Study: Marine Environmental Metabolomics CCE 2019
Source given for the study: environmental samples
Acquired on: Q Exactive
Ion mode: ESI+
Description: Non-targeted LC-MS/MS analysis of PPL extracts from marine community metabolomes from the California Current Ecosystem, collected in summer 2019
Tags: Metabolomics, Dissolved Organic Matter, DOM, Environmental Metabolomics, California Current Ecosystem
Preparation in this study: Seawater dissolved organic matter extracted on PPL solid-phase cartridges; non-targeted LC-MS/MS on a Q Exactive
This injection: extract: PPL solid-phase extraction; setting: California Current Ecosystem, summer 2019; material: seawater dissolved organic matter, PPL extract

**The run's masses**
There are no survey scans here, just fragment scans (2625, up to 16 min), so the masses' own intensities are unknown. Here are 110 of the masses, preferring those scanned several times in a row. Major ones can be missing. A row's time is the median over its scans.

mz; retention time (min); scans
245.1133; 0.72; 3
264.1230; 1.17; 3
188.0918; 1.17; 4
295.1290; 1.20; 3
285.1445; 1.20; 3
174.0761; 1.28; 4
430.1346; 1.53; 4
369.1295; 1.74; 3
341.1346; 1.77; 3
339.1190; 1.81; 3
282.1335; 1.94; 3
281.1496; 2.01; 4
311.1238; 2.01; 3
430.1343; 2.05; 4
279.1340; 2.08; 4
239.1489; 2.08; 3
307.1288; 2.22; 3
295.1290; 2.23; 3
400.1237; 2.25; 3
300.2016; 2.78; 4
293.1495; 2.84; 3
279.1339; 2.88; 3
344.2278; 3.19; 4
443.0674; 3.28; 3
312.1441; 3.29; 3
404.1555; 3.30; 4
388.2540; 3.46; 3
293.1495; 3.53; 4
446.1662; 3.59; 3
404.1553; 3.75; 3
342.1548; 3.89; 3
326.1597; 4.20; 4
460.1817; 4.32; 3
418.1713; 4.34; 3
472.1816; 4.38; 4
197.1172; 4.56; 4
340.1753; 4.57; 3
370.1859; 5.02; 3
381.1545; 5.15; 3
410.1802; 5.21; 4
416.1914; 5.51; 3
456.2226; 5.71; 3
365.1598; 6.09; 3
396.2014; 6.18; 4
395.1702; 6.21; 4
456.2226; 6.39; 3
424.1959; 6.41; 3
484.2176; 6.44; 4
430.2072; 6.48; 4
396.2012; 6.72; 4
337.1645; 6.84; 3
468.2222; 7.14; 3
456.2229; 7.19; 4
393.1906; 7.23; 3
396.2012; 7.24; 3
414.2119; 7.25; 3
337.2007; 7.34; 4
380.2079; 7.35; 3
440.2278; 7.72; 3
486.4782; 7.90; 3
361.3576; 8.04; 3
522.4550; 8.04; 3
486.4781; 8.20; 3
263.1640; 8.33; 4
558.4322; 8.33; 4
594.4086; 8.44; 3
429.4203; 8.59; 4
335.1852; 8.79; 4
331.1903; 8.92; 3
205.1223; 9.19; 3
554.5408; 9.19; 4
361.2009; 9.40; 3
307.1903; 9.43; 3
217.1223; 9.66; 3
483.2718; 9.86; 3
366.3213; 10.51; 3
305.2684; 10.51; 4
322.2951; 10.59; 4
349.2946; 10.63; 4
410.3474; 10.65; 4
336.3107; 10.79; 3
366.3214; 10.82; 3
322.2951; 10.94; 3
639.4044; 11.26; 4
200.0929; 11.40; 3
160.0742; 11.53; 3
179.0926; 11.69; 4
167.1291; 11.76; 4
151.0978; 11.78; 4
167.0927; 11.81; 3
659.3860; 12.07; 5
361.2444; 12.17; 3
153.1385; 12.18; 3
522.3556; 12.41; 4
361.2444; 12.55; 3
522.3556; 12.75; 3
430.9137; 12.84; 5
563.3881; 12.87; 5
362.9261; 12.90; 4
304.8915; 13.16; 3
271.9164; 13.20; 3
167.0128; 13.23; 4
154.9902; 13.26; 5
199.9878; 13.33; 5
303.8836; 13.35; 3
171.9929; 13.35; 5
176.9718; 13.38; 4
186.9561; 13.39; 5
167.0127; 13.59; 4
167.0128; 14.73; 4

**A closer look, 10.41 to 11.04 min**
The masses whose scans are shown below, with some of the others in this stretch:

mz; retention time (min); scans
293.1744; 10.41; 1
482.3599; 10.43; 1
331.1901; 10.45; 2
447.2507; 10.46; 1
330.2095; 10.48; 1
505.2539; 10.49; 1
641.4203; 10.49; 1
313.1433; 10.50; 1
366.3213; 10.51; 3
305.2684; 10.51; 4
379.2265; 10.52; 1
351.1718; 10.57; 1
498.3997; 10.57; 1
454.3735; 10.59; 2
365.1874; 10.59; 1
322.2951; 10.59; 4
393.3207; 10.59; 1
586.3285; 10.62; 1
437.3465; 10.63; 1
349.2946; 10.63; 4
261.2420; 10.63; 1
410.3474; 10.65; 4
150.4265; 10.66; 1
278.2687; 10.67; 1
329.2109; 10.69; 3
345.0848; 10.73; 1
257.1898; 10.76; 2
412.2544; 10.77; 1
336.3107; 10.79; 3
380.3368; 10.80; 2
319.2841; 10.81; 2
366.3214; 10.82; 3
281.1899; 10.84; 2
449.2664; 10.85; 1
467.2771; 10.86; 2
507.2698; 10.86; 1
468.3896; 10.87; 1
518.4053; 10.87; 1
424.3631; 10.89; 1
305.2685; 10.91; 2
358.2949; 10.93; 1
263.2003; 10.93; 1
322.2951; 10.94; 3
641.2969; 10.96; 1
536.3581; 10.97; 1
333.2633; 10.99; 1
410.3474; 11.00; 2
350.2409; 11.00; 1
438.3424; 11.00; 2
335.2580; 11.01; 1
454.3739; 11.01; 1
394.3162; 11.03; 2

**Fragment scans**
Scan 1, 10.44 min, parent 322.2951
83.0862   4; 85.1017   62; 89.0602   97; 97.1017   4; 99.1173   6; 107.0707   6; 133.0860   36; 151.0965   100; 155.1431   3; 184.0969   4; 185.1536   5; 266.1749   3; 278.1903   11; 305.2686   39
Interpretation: Tentatively 2-[2-(2-undecoxyethoxy)ethoxy]ethanol, CCCCCCCCCCCOCCOCCOCCO or a related isomer (C17H36O4, [M+NH4]+). Class: Organooxygen compounds.
Peak formulas, by exact mass: 83.0862 C6H11+; 85.1017 C6H13+; 97.1017 C7H13+; 99.1173 C7H15+; 107.0707 C4H11O3+; 151.0965 C6H15O4+ loss of C11H25N; 305.2686 C17H37O4+ loss of NH3

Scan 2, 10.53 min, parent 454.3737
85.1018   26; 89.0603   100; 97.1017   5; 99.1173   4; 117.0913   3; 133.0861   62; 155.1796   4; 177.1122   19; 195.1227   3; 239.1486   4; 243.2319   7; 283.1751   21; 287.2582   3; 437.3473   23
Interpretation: Tentatively CCCCCCCCCCCOCCOCCOCCOCCOCCOCCO or a related isomer (C23H48O7, [M+NH4]+). Class: Organooxygen compounds.
Peak formulas, by exact mass: 85.1018 C6H13+; 89.0603 C4H9O2+; 97.1017 C7H13+; 133.0861 C6H13O3+; 155.1796 C11H23+; 177.1122 C8H17O4+; 243.2319 C15H31O2+; 283.1751 C12H27O7+ loss of C11H25N; 437.3473 C23H49O7+ loss of NH3

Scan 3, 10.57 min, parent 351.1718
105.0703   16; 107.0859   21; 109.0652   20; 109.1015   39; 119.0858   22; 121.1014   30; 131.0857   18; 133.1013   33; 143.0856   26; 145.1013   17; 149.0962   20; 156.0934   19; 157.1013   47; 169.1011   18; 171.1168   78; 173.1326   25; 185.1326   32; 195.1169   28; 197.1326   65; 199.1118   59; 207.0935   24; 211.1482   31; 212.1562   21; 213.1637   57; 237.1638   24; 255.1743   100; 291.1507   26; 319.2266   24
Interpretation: Losses from the precursor: C2H4O2 to 291.1507. Small ions: 173.1326 C13H17+, 171.1168 C13H15+, 157.1013 C12H13+, 149.0962 C10H13O+, 145.1013 C11H13+, 143.0856 C11H11+, 133.1013 C10H13+, 131.0857 C10H11+, 121.1014 C9H13+, 119.0858 C9H11+, 109.1015 C8H13+, 109.0652 C7H9O+, 107.0859 C8H11+, 105.0703 C8H9+.

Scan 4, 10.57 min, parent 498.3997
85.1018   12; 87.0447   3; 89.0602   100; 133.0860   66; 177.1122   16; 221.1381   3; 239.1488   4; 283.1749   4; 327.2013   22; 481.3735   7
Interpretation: Tentatively CCCCCCCCCCCOCCOCCOCCOCCOCCOCCOCCO or a related isomer (C25H52O8, [M+NH4]+). Class: Organooxygen compounds.
Peak formulas, by exact mass: 85.1018 C6H13+; 89.0602 C4H9O2+; 133.0860 C6H13O3+; 177.1122 C8H17O4+; 481.3735 C25H53O8+ loss of NH3

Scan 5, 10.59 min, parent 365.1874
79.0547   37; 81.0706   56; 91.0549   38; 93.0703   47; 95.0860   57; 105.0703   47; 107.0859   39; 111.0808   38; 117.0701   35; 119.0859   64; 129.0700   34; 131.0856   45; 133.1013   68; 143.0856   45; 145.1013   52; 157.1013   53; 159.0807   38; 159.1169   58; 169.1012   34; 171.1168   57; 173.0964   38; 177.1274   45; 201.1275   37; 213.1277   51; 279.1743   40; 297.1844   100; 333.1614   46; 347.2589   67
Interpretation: Losses from the precursor: CH4O to 333.1614. Small ions: 169.1012 C13H13+, 159.1169 C12H15+, 157.1013 C12H13+, 145.1013 C11H13+, 143.0856 C11H11+, 133.1013 C10H13+, 131.0856 C10H11+, 129.0700 C10H9+, 119.0859 C9H11+, 117.0701 C9H9+, 111.0808 C7H11O+, 107.0859 C8H11+, 105.0703 C8H9+, 95.0860 C7H11+, 93.0703 C7H9+, 91.0549 C7H7+, 81.0706 C6H9+, 79.0547 C6H7+. Often a marker: 91.0549 (benzyl or tropylium); isomers are possible.

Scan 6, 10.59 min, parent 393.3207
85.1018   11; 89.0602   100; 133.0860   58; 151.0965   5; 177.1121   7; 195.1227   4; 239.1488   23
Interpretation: Tentatively 2-[2-[2-[2-(2-undecoxyethoxy)ethoxy]ethoxy]ethoxy]ethanol, CCCCCCCCCCCOCCOCCOCCOCCOCCO or a related isomer (C21H44O6, [M+H]+). Class: Organooxygen compounds.
Peak formulas, by exact mass: 85.1018 C6H13+; 151.0965 C6H15O4+; 195.1227 C8H19O5+ loss of C13H26O; 239.1488 C10H23O6+ loss of C11H22

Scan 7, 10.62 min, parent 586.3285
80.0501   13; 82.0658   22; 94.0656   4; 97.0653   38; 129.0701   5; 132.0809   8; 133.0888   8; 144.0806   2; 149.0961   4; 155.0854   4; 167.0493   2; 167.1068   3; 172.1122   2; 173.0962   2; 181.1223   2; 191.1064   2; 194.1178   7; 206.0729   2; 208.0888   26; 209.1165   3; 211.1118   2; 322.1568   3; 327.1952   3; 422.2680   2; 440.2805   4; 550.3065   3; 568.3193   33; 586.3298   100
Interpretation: Losses from the precursor: H2O to 568.3193. Small ions: 172.1122 C12H14N+, 132.0809 C9H10N+, 129.0701 C10H9+, 97.0653 C6H9O+, 94.0656 C6H8N+, 82.0658 C5H8N+, 80.0501 C5H6N+. Candidate ion formulas, none certain: C35H44N3O5+ 0.10.

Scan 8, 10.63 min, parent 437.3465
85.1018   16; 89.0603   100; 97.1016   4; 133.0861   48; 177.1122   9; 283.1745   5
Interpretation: Appears at about the same time as scan 2, and the two masses fit one molecule, C23H48O7, as [M+NH4]+ there and [M+H]+ here. Tentatively CCCCCCCCCCCOCCOCCOCCOCCOCCOCCO or a related isomer (C23H48O7, [M+H]+). Class: Organooxygen compounds.
Peak formulas, by exact mass: 85.1018 C6H13+; 89.0603 C4H9O2+; 133.0861 C6H13O3+; 177.1122 C8H17O4+

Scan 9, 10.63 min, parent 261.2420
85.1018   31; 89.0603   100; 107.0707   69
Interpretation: Likely 2-(2-undecoxyethoxy)ethanol, CCCCCCCCCCCOCCOCCO or a close isomer (C15H32O3, [M+H]+). Class: Organooxygen compounds.
Peak formulas, by exact mass: 85.1018 C6H13+ loss of C9H20O3; 107.0707 C4H11O3+ loss of C11H22

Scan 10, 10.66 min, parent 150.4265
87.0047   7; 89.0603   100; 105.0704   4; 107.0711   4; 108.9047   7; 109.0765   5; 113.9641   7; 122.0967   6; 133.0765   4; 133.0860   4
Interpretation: No confident match or formula.

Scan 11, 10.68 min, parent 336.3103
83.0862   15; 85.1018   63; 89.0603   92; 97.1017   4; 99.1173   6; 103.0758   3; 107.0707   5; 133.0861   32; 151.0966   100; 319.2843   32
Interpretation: Likely Triethylene Glycol Monododecyl Ether, CCCCCCCCCCCCOCCOCCOCCO or a close isomer (C18H38O4, [M+NH4]+). Class: Organooxygen compounds.
Peak formulas, by exact mass: 83.0862 C6H11+; 85.1018 C6H13+; 97.1017 C7H13+; 99.1173 C7H15+; 107.0707 C4H11O3+; 151.0966 C6H15O4+ loss of C12H27N; 319.2843 C18H39O4+ loss of NH3

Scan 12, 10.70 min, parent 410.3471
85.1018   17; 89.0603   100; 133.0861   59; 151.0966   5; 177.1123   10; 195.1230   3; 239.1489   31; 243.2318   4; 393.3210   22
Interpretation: Comes out with scan 6, and the two masses fit one molecule, C21H44O6, as [M+H]+ there and [M+NH4]+ here. Tentatively 2-[2-[2-[2-(2-undecoxyethoxy)ethoxy]ethoxy]ethoxy]ethanol, CCCCCCCCCCCOCCOCCOCCOCCOCCO or a related isomer (C21H44O6, [M+NH4]+). Class: Organooxygen compounds.
Peak formulas, by exact mass: 85.1018 C6H13+; 151.0966 C6H15O4+; 239.1489 C10H23O6+ loss of C11H25N

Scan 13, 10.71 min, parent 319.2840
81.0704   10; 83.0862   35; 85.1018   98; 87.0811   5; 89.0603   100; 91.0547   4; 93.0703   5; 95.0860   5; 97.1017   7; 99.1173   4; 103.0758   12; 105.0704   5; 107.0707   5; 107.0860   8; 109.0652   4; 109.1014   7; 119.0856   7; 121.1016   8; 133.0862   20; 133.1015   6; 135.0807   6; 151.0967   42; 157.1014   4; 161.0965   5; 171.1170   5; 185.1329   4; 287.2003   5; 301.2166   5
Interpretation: Comes out with scan 11, and together they fit one molecule, C18H38O4, as [M+NH4]+ there and [M+H]+ here. Likely Triethylene Glycol Monododecyl Ether, CCCCCCCCCCCCOCCOCCOCCO or a close isomer (C18H38O4, [M+H]+). Class: Organooxygen compounds.
Peak formulas, by exact mass: 81.0704 C6H9+; 83.0862 C6H11+; 85.1018 C6H13+; 87.0811 C5H11O+; 91.0547 C7H7+; 93.0703 C7H9+; 95.0860 C7H11+; 97.1017 C7H13+; 99.1173 C7H15+; 103.0758 C5H11O2+; 105.0704 C8H9+; 107.0707 C4H11O3+; 107.0860 C8H11+; 109.0652 C7H9O+; 109.1014 C8H13+; 119.0856 C9H11+; 121.1016 C9H13+; 133.1015 C10H13+; 151.0967 C6H15O4+ loss of C12H24

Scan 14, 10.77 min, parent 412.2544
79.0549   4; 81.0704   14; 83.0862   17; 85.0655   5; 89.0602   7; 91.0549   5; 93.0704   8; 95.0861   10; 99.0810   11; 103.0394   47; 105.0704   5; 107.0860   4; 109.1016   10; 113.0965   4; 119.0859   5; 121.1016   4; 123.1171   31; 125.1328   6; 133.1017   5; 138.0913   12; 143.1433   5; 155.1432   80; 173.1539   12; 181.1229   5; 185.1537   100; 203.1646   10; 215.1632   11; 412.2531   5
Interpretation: C18H38NO9+; most likely C18H34O9 as [M+NH4]+. No structure assigned. This scan alone may not settle the call.
Peak formulas, by exact mass: 81.0704 C6H9+; 83.0862 C6H11+; 85.0655 C5H9O+; 89.0602 C4H9O2+; 91.0549 C7H7+; 93.0704 C7H9+; 95.0861 C7H11+; 99.0810 C6H11O+; 103.0394 C4H7O3+; 105.0704 C8H9+; 107.0860 C8H11+; 109.1016 C8H13+; 113.0965 C7H13O+; 119.0859 C9H11+; 123.1171 C9H15+; 125.1328 C9H17+; 133.1017 C10H13+; 143.1433 C9H19O+; 155.1432 C10H19O+; 173.1539 C10H21O2+; 181.1229 C11H17O2+; 185.1537 C11H21O2+; 203.1646 C11H23O3+; 412.2531 C18H38NO9+ (precursor)

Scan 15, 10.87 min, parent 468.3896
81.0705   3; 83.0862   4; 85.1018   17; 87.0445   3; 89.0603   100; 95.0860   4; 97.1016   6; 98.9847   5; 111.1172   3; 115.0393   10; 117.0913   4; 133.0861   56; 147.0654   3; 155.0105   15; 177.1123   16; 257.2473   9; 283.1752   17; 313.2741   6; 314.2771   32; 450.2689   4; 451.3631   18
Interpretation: C24H54NO7+; most likely C24H50O7 as [M+NH4]+. No structure assigned. Class: Organooxygen compounds.
Peak formulas, by exact mass: 83.0862 C6H11+; 85.1018 C6H13+; 95.0860 C7H11+; 97.1016 C7H13+; 115.0393 C5H7O3+; 117.0913 C6H13O2+; 257.2473 C16H33O2+; 283.1752 C12H27O7+ loss of C12H27N; 451.3631 C24H51O7+ loss of NH3
Possible structures for C24H50O7 [M+NH4]+ (probability): 0.46 Hexaethylene glycol monododecyl ether, CCCCCCCCCCCCOCCOCCOCCOCCOCCOCCO; 0.54 other

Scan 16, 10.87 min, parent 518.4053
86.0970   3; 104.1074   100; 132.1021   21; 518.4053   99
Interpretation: Composition C28H56NO7+; not identified further.
Peak formulas, by exact mass: 104.1074 C5H14NO+; 132.1021 C6H14NO2+; 518.4053 C28H56NO7+ (precursor)

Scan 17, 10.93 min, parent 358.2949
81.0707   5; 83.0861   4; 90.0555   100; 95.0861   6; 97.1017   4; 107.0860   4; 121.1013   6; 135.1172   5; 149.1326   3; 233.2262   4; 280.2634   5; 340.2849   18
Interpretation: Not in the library, but it fragments like 2-(3-hydroxyheptadecanamido)acetic acid (CCCCCCCCCCCCCCC(O)CC(=O)NCC(=O)O) offset by +14.0157 = +CH2. That gives C20H39NO4 ([M+H]+). Suggests one more CH2 (methylated form or homolog). The link is tentative.
Peak formulas, by exact mass: 81.0707 C6H9+; 83.0861 C6H11+; 90.0555 C3H8NO2+; 95.0861 C7H11+; 97.1017 C7H13+; 107.0860 C8H11+; 121.1013 C9H13+; 135.1172 C10H15+; 149.1326 C11H17+; 233.2262 C17H29+; 280.2634 C18H34NO+ loss of C2H6O3; 340.2849 C20H38NO3+ loss of H2O

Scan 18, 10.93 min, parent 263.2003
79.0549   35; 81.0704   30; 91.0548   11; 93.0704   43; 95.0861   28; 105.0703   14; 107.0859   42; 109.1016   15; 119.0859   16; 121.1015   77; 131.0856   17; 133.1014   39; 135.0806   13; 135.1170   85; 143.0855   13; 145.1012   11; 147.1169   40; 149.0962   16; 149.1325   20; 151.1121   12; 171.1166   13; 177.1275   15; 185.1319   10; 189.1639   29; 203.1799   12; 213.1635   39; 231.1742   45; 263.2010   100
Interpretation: Composition C17H27O2+; not identified further.
Peak formulas, by exact mass: 79.0549 C6H7+ loss of C11H20O2; 81.0704 C6H9+ loss of C11H18O2; 91.0548 C7H7+ loss of C10H20O2; 93.0704 C7H9+ loss of C10H18O2; 95.0861 C7H11+ loss of C10H16O2; 105.0703 C8H9+ loss of C9H18O2; 107.0859 C8H11+ loss of C9H16O2; 109.1016 C8H13+ loss of C9H14O2; 119.0859 C9H11+ loss of C8H16O2; 121.1015 C9H13+ loss of C8H14O2; 131.0856 C10H11+ loss of C7H16O2; 133.1014 C10H13+ loss of C7H14O2; 135.0806 C9H11O+ loss of C8H16O; 135.1170 C10H15+ loss of C7H12O2; 143.0855 C11H11+; 145.1012 C11H13+ loss of C6H14O2; 147.1169 C11H15+ loss of C6H12O2; 149.0962 C10H13O+ loss of C7H14O; 149.1325 C11H17+ loss of C6H10O2; 151.1121 C10H15O+ loss of C7H12O; 177.1275 C12H17O+ loss of C5H10O; 189.1639 C14H21+ loss of C3H6O2; 203.1799 C15H23+ loss of C2H4O2; 213.1635 C16H21+; 231.1742 C16H23O+ loss of CH4O; 263.2010 C17H27O2+ (precursor)

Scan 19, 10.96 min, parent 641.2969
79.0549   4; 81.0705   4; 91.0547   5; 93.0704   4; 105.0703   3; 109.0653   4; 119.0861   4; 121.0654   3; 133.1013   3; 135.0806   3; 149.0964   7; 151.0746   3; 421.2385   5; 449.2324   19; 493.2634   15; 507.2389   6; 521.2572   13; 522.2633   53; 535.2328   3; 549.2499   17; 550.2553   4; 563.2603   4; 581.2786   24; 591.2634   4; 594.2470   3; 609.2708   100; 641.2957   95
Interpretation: C36H41N4O7+; most likely C36H40N4O7 as [M+H]+. No structure assigned.
Peak formulas, by exact mass: 81.0705 C6H9+; 91.0547 C7H7+; 109.0653 C7H9O+; 149.0964 C10H13O+; 421.2385 C27H33O4+; 493.2634 C33H35NO3+•; 507.2389 C30H35O7+ loss of C6H6N4; 521.2572 C32H33N4O3+ loss of C4H8O4; 549.2499 C33H33N4O4+ loss of C3H8O3; 581.2786 C34H37N4O5+ loss of C2H4O2; 591.2634 C35H35N4O5+; 641.2957 C36H41N4O7+ (precursor)
Possible structures for C36H40N4O7 [M+H]+ (probability): 0.06 CCC1c2cc3[nH]c4c(c3C)C(=O)C(O)(C(=O)OC)c4c3nc(cc4[nH]c(cc(n2)C1C)c(C(C)=O)c4C)C(C)C3CCC(=O)OC; 0.04 CCc1c(C)c2cc3[nH]c(cc4nc(c(C(=O)C(=O)OC)c5nc(cc1[nH]2)C(C)=C5C(=O)OC)C(CCC(=O)O)C4C)c(C)c3CC (in silico); 0.90 other

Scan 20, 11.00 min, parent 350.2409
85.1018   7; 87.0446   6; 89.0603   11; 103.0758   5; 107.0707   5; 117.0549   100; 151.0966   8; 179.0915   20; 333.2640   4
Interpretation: C21H33O4+; most likely C21H32O4 as [M+H]+. No structure assigned. What was isolated is the M+1 isotope of that ion.

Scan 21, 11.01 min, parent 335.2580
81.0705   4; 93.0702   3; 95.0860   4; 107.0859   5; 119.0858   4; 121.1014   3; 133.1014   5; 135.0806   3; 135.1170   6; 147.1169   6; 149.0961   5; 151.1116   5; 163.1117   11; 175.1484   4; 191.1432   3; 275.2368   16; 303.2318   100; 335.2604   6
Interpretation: C21H35O3+; most likely C21H34O3 as [M+H]+. No structure assigned.
Peak formulas, by exact mass: 107.0859 C8H11+; 119.0858 C9H11+; 133.1014 C10H13+; 135.1170 C10H15+; 147.1169 C11H15+ loss of C10H20O3; 149.0961 C10H13O+ loss of C11H22O2; 151.1116 C10H15O+ loss of C11H20O2; 163.1117 C11H15O+ loss of C10H20O2; 175.1484 C13H19+ loss of C8H16O3; 275.2368 C19H31O+ loss of C2H4O2; 303.2318 C20H31O2+ loss of CH4O; 335.2604 C21H35O3+ (precursor)

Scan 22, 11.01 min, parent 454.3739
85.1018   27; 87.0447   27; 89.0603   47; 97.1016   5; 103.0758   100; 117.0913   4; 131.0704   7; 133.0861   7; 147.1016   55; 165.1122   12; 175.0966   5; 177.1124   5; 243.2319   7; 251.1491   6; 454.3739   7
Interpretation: C23H52NO7+; most likely C23H48O7 as [M+NH4]+. No structure assigned.
Peak formulas, by exact mass: 85.1018 C6H13+; 87.0447 C4H7O2+; 89.0603 C4H9O2+; 97.1016 C7H13+; 103.0758 C5H11O2+; 117.0913 C6H13O2+; 131.0704 C6H11O3+; 133.0861 C6H13O3+; 147.1016 C7H15O3+; 165.1122 C7H17O4+; 175.0966 C8H15O4+; 177.1124 C8H17O4+; 243.2319 C15H31O2+; 454.3739 C23H52NO7+ (precursor)

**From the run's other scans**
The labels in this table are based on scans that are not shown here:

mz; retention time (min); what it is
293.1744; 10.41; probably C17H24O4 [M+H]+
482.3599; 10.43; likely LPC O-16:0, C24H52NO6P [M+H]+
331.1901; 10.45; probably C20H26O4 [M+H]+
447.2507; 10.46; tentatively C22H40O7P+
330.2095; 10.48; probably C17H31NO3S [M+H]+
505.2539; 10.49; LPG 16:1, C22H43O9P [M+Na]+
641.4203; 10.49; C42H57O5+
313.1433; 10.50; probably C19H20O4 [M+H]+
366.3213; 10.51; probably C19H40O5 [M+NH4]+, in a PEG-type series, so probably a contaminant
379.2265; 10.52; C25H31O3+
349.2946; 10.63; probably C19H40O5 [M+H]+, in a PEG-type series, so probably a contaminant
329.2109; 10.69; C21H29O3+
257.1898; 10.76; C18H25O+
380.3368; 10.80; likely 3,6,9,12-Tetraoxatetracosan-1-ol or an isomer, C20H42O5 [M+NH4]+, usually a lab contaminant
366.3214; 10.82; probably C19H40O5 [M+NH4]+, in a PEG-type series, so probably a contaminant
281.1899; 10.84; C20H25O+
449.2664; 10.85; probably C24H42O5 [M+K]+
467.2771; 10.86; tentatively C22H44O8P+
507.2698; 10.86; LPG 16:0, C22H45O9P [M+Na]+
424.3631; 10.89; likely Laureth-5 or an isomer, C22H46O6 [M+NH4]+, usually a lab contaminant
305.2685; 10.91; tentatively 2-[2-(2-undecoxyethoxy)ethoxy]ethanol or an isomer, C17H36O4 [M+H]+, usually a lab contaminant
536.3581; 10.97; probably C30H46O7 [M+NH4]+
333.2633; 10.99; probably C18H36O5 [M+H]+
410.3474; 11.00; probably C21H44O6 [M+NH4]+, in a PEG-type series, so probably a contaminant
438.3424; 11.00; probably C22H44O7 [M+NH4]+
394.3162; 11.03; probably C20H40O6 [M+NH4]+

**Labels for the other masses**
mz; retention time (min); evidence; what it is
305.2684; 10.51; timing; probably [M+H]+ of the molecule that gives 322.2951 (tentatively 2-[2-(2-undecoxyethoxy)ethoxy]ethanol or an isomer), usually a lab contaminant
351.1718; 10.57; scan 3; unassigned
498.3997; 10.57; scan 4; tentatively CCCCCCCCCCCOCCOCCOCCOCCOCCOCCOCCO or an isomer, C25H52O8 [M+NH4]+, usually a lab contaminant
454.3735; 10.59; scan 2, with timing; probably [M+NH4]+ of the molecule that gives 437.3465 (tentatively CCCCCCCCCCCOCCOCCOCCOCCOCCOCCO or an isomer), usually a lab contaminant
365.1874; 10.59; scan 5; unassigned
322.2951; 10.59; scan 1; tentatively 2-[2-(2-undecoxyethoxy)ethoxy]ethanol or an isomer, C17H36O4 [M+NH4]+, usually a lab contaminant
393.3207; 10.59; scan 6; tentatively 2-[2-[2-[2-(2-undecoxyethoxy)ethoxy]ethoxy]ethoxy]ethanol or an isomer, C21H44O6 [M+H]+, usually a lab contaminant
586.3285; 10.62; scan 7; unassigned
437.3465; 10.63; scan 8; tentatively CCCCCCCCCCCOCCOCCOCCOCCOCCOCCO or an isomer, C23H48O7 [M+H]+, usually a lab contaminant
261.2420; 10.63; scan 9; likely 2-(2-undecoxyethoxy)ethanol or an isomer, C15H32O3 [M+H]+, usually a lab contaminant
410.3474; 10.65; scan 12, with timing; probably [M+NH4]+ of the molecule that gives 393.3207 (C21H44O6), usually a lab contaminant
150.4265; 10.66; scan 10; unassigned
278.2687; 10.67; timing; probably [M+NH4]+ of the molecule that gives 261.2420 (likely 2-(2-undecoxyethoxy)ethanol or an isomer), usually a lab contaminant
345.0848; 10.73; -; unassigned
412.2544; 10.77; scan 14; probably C18H34O9 [M+NH4]+
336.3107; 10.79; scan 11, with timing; probably [M+NH4]+ of the molecule that gives 319.2841 (likely Triethylene Glycol Monododecyl Ether or an isomer), usually a lab contaminant
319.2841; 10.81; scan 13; likely Triethylene Glycol Monododecyl Ether or an isomer, C18H38O4 [M+H]+, usually a lab contaminant
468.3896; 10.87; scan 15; probably C24H50O7 [M+NH4]+
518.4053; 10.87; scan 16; C28H56NO7+
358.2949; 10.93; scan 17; probably C20H39NO4 [M+H]+
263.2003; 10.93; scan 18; C17H27O2+
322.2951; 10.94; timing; probably [M+NH4]+ of the molecule that gives 305.2685 (tentatively 2-[2-(2-undecoxyethoxy)ethoxy]ethanol or an isomer), usually a lab contaminant
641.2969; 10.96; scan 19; probably C36H40N4O7 [M+H]+
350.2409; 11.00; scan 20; perhaps an isotope peak of C21H33O4+
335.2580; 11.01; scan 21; probably C21H34O3 [M+H]+
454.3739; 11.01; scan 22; probably C23H48O7 [M+NH4]+, in a PEG-type series, so probably a contaminant

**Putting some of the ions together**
- At 10.59 min, 2 masses probably come from one molecule, tentatively 2-[2-(2-undecoxyethoxy)ethoxy]ethanol or an isomer (C17H36O4), usually a lab contaminant: 322.2951 [M+NH4]+ and 305.2684 [M+H]+.
- At 10.59 min, 2 masses probably come from one molecule, tentatively 2-[2-[2-[2-(2-undecoxyethoxy)ethoxy]ethoxy]ethoxy]ethanol or an isomer (C21H44O6), usually a lab contaminant: 393.3207 [M+H]+ and 410.3474 [M+NH4]+.
- At 10.63 min, 2 masses probably come from one molecule, tentatively CCCCCCCCCCCOCCOCCOCCOCCOCCOCCO or an isomer (C23H48O7), usually a lab contaminant: 437.3465 [M+H]+ and 454.3735 [M+NH4]+.
- At 10.63 min, 2 masses probably come from one molecule, likely 2-(2-undecoxyethoxy)ethanol or an isomer (C15H32O3), usually a lab contaminant: 261.2420 [M+H]+ and 278.2687 [M+NH4]+.
- At 10.81 min, 2 masses probably come from one molecule, likely Triethylene Glycol Monododecyl Ether or an isomer (C18H38O4), usually a lab contaminant: 319.2841 [M+H]+ and 336.3107 [M+NH4]+.
- At 10.91 min, 2 masses probably come from one molecule, tentatively 2-[2-(2-undecoxyethoxy)ethoxy]ethanol or an isomer (C17H36O4), usually a lab contaminant: 305.2685 [M+H]+ and 322.2951 [M+NH4]+.